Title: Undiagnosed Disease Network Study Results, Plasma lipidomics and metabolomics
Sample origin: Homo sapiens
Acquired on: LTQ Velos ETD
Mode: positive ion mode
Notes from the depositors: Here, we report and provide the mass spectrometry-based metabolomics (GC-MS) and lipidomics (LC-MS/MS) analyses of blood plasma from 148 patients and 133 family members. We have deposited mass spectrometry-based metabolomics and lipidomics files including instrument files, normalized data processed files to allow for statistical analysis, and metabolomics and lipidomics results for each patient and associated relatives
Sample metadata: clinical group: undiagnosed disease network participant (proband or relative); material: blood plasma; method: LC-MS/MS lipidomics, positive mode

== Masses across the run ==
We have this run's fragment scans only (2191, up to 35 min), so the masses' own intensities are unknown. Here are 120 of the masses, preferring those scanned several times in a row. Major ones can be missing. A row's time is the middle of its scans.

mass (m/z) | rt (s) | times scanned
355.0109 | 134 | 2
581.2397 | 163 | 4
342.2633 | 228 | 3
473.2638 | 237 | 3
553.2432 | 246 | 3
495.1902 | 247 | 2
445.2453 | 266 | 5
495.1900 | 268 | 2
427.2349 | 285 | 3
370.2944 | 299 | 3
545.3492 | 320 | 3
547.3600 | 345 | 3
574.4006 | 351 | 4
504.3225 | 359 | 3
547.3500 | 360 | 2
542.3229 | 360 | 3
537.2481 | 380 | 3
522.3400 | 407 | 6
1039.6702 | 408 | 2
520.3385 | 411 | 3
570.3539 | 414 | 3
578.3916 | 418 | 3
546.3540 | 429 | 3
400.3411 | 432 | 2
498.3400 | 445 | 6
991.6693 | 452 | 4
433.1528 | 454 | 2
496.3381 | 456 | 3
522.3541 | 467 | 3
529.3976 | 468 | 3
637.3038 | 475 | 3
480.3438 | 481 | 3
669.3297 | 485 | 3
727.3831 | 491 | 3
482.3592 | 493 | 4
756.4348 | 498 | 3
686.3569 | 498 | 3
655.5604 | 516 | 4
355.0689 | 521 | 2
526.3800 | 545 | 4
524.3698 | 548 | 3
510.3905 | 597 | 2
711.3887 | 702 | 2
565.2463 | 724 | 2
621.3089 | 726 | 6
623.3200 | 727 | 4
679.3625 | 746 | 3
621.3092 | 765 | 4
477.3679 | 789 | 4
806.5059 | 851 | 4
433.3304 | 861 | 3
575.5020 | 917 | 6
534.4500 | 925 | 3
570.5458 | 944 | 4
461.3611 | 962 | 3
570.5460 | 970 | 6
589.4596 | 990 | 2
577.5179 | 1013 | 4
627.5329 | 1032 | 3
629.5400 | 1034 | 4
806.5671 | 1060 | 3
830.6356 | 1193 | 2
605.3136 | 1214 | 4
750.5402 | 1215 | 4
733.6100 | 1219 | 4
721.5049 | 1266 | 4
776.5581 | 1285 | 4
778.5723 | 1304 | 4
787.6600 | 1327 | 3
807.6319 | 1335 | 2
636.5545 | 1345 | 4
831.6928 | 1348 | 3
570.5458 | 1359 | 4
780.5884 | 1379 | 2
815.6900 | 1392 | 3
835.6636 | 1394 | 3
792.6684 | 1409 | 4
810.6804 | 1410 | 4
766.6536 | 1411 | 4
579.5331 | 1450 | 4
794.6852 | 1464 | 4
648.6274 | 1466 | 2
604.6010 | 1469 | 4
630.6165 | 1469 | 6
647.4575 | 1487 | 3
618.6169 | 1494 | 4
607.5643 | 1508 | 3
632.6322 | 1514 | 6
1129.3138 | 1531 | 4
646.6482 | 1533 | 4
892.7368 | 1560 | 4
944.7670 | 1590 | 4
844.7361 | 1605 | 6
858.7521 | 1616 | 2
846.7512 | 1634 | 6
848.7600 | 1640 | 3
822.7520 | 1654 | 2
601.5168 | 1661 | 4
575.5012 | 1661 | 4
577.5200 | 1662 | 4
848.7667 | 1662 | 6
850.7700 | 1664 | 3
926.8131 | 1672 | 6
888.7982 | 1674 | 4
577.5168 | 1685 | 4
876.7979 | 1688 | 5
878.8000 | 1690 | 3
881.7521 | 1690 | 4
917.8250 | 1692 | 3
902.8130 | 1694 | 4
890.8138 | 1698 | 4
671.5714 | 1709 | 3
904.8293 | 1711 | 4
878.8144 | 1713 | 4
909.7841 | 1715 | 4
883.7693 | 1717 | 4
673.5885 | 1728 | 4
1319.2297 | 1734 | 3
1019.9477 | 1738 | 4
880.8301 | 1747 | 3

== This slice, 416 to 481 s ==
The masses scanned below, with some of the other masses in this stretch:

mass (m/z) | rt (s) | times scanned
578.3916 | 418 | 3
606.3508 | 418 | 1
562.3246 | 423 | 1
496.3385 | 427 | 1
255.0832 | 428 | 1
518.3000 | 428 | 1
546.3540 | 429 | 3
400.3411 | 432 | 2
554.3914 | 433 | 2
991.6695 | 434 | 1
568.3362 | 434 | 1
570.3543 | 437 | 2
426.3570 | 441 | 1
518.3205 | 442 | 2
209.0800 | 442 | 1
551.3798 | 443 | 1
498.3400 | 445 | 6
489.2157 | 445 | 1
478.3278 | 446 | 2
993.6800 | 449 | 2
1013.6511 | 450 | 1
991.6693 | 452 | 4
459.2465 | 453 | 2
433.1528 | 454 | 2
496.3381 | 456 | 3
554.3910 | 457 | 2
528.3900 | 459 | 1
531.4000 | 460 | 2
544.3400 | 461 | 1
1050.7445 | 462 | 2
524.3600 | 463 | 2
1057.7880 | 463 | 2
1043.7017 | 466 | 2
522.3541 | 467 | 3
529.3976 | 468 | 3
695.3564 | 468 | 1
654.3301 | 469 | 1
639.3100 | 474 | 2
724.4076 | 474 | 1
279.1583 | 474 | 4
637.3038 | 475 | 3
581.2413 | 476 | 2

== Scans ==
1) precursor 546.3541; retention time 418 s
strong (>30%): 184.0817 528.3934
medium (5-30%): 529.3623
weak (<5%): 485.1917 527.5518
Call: Tentative composition C28H53NO7P+. Another ion of the same compound would help confirm this.

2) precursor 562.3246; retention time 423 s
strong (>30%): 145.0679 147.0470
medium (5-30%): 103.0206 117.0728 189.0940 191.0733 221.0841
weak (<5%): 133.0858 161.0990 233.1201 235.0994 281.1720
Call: Formula candidates: C24H52NO11S+ 0.13. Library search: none.

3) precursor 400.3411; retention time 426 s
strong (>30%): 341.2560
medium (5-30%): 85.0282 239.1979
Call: Composition C23H46NO4+; not identified further.

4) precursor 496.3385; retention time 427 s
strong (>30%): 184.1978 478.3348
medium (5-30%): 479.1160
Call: Tentative composition C24H51NO7P+. This scan alone may not settle the call. Much of the strong signal is not assigned to this ion.

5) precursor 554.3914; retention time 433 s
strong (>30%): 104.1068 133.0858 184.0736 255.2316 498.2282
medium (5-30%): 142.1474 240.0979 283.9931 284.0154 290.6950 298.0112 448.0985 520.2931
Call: Tentative composition C26H57N3O7P+. This scan alone may not settle the call. (p = 0.71).
Fragment ions: m/z 255.2316 C16H31O2+; m/z 240.0979 C10H14N3O4+; m/z 184.0736 C5H15NO4P+; m/z 104.1068 C5H14NO+

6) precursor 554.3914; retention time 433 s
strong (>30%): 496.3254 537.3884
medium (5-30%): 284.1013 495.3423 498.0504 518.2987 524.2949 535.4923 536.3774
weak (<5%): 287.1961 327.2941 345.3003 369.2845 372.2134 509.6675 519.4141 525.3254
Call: Tentative composition C26H57N3O7P+. This scan alone may not settle the call. (p = 0.71)

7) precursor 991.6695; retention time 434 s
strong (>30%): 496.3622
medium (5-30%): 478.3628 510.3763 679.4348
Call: Tentative composition C48H101N2O14P2+. This scan alone may not settle the call. (p = 0.70).
Fragment ions: m/z 510.3763 C29H52NO6+; m/z 496.3622 C28H50NO6+; m/z 478.3628 C25H53NO5P+

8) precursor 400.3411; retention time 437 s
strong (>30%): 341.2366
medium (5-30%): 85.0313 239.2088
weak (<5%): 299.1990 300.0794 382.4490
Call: Tentative composition C23H46NO4+. Much of the strong signal is not assigned to this ion.

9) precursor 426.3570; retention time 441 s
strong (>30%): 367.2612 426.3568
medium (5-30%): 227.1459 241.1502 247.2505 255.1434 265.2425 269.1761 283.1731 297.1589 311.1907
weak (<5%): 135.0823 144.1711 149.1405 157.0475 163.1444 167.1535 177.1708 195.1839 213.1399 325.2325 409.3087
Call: Composition C25H48NO4+; not identified further. This scan alone may not settle the call.

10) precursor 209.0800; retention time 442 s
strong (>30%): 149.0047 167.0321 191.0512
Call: Tentative composition C11H13O4+. This scan alone may not settle the call. Much of the strong signal is not assigned to this ion.

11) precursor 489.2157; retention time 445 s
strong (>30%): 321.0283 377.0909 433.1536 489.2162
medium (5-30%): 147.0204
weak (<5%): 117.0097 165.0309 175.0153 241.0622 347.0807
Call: Losses from the precursor: C4H8 to 433.1536. Formula candidates: C23H39O7P2+ 0.33. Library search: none.

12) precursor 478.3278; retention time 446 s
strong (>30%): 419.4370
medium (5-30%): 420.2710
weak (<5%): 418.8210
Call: Tentative composition C24H49NO6P+. Much of the strong signal is not assigned to this ion.

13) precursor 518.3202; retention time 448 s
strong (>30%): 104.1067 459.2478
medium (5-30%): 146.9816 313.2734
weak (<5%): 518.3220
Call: Probably LPC 16:0, C24H50NO7P, as [M+Na]+. (p = 0.73).
Fragment ions: m/z 518.3220 precursor; m/z 459.2478 C21H41NaO7P+ (C3H9N lost); m/z 313.2734 C19H37O3+; m/z 146.9816 C2H5NaO4P+; m/z 104.1067 C5H14NO+

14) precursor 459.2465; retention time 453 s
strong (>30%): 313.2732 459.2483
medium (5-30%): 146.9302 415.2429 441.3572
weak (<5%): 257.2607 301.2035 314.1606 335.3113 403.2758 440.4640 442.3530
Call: Tentative composition C21H41NaO7P+. This scan alone may not settle the call.

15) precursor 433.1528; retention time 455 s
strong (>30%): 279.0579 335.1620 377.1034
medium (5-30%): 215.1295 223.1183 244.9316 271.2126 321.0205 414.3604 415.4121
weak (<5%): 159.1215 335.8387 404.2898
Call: Formula: undetermined. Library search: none.

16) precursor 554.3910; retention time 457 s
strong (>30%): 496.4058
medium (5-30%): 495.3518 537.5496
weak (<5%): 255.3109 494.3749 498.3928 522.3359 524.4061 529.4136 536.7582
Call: Tentative composition C26H57N3O7P+. This scan alone may not settle the call.

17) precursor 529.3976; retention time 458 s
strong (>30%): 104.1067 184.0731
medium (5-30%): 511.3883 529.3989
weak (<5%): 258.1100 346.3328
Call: Losses from the precursor: H2O to 511.3883. Fragments with one fitting formula: 104.1067 C5H14NO+. Possible markers: 104.1067 (choline). Formula candidates: C25H58N2O7P+ 0.39. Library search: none.

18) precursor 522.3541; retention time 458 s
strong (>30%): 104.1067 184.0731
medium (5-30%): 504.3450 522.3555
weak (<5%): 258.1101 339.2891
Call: Level 3: LPC 18:1 | C26H52NO7P | [M+H]+.
Fragment ions: m/z 522.3555 precursor; m/z 504.3450 C26H51NO6P+ (H2O lost); m/z 184.0731 C5H15NO4P+; m/z 104.1067 C5H14NO+

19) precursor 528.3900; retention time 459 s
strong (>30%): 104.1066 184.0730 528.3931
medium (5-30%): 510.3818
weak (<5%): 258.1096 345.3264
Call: Losses from the precursor: H2O to 510.3818. Fragments with one fitting formula: 104.1066 C5H14NO+. Possible markers: 104.1066 (choline). Formula: undetermined. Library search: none.

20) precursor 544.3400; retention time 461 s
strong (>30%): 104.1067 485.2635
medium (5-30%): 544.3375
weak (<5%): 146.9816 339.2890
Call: Probably LPC 20:4, C28H50NO7P, as [M+H]+. (p = 0.87).
Fragment ions: m/z 544.3375 precursor; m/z 485.2635 C25H42O7P+ (C3H9N lost); m/z 104.1067 C5H14NO+

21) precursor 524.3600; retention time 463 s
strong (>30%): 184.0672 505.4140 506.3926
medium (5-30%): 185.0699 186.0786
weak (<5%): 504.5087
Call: Tentative composition C26H53NO7P+. The selected precursor is its M+2 isotope peak.

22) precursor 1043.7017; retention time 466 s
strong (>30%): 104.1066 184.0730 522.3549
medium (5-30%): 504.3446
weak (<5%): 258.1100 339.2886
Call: Comes out with scan 18, and together they fit one molecule, C26H52NO7P, as [M+H]+ there and [2M+H]+ here. The ion is then C52H105N2O14P2+.
Fragment ions: m/z 184.0730 C5H15NO4P+; m/z 104.1066 C5H14NO+

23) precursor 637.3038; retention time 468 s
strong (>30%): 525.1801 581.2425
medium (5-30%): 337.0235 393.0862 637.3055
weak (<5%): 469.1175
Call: Tentative composition C33H51O8P2+. Another ion of the same compound would help confirm this. (p = 0.64).
Fragment ions: m/z 637.3055 precursor; m/z 581.2425 C29H43O8P2+ (C4H8 lost); m/z 525.1801 C25H35O8P2+; m/z 393.0862 C15H23O8P2+; m/z 337.0235 C11H15O8P2+

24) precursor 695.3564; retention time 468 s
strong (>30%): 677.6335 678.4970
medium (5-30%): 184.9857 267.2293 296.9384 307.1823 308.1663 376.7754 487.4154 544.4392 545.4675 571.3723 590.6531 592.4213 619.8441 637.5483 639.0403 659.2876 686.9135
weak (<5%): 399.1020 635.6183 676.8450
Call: Tentative composition C35H57N2O8P2+. Another ion of the same compound would help confirm this. Much of the strong signal is not assigned to this ion.

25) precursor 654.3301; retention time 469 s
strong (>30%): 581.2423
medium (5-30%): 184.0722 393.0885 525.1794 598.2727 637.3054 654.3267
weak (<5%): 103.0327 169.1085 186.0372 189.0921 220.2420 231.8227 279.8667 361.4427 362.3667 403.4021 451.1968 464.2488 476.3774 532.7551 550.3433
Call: Tentative composition C33H54NO8P2+. (p = 0.58).
Fragment ions: m/z 654.3267 precursor; m/z 637.3054 C33H51O8P2+ (NH3 lost); m/z 581.2423 C29H43O8P2+ (C4H11N lost); m/z 525.1794 C25H35O8P2+; m/z 184.0722 C5H15NO4P+
Ranked candidates for C33H50O8P2 [M+NH4]+: CC(C)(C)c1ccc(OP2(=O)OCC3(CO2)COP(=O)(Oc2ccc(C(C)(C)C)cc2C(C)(C)C)OC3)c(C(C)(C)C)c1 0.33; something else 0.67

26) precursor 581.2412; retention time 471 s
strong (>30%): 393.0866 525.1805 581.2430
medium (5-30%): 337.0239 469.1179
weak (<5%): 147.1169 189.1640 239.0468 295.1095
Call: Losses from the precursor: C4H8 to 525.1805. Fragments with one fitting formula: 147.1169 C11H15+. Formula candidates: C29H43O8P2+ 0.15. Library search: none.

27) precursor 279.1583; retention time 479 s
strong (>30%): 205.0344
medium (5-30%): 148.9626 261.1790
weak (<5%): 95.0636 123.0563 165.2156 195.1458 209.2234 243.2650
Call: Composition C16H23O4+; not identified further. This scan alone may not settle the call. Much of the strong signal is not assigned to this ion.

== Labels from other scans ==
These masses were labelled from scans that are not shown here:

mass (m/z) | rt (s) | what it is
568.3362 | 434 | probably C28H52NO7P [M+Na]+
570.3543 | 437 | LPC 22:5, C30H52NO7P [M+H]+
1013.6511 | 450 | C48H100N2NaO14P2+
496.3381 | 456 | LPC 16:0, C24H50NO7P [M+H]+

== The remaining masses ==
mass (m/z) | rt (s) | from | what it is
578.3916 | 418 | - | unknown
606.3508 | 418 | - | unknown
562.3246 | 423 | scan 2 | unknown
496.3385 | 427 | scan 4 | tentatively C24H51NO7P+ (the spectrum may be mixed)
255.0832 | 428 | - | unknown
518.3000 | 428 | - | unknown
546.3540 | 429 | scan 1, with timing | probably [M+H]+ of the molecule that gives 568.3362 (C28H52NO7P)
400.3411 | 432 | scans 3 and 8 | probably C23H46NO4+
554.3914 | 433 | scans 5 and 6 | tentatively C26H57N3O7P+
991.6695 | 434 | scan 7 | tentatively C48H101N2O14P2+
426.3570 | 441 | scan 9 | probably C25H48NO4+
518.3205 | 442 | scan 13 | likely LPC 16:0, C24H50NO7P [M+Na]+
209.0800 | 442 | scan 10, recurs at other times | tentatively C11H13O4+ (the spectrum may be mixed) (perhaps background, or a peak's tail)
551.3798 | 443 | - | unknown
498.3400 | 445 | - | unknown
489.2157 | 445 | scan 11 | unknown
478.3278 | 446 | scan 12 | tentatively C24H49NO6P+ (the spectrum may be mixed)
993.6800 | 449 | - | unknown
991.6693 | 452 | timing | probably [2M+H]+ of the molecule that gives 496.3381 (LPC 16:0)
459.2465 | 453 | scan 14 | tentatively C21H41NaO7P+
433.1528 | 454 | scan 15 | unknown
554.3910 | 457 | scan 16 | tentatively C26H57N3O7P+
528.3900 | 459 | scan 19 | unknown
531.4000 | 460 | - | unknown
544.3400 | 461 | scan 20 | likely LPC 20:4, C28H50NO7P [M+H]+
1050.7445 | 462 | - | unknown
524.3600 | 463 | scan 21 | perhaps an isotope peak of C26H53NO7P+
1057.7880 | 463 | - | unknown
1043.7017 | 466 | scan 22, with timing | probably [2M+H]+ of the molecule that gives 522.3541 (LPC 18:1)
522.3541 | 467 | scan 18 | LPC 18:1, C26H52NO7P [M+H]+
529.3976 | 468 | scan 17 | unknown
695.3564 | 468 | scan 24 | tentatively C35H57N2O8P2+ (the spectrum may be mixed)
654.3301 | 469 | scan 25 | tentatively C33H54NO8P2+
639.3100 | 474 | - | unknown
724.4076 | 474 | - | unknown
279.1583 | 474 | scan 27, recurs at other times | probably C16H23O4+ (the spectrum may be mixed) (perhaps background, or a peak's tail)
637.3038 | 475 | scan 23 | tentatively C33H51O8P2+
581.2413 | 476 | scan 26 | unknown

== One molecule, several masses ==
- At 434 s, 2 masses probably come from one molecule, C28H52NO7P: 568.3362 [M+Na]+ and 546.3540 [M+H]+.
- At 456 s, 2 masses probably come from one molecule, LPC 16:0 (C24H50NO7P): 496.3381 [M+H]+ and 991.6693 [2M+H]+.
- At 467 s, 2 masses probably come from one molecule, LPC 18:1 (C26H52NO7P): 522.3541 [M+H]+ and 1043.7017 [2M+H]+.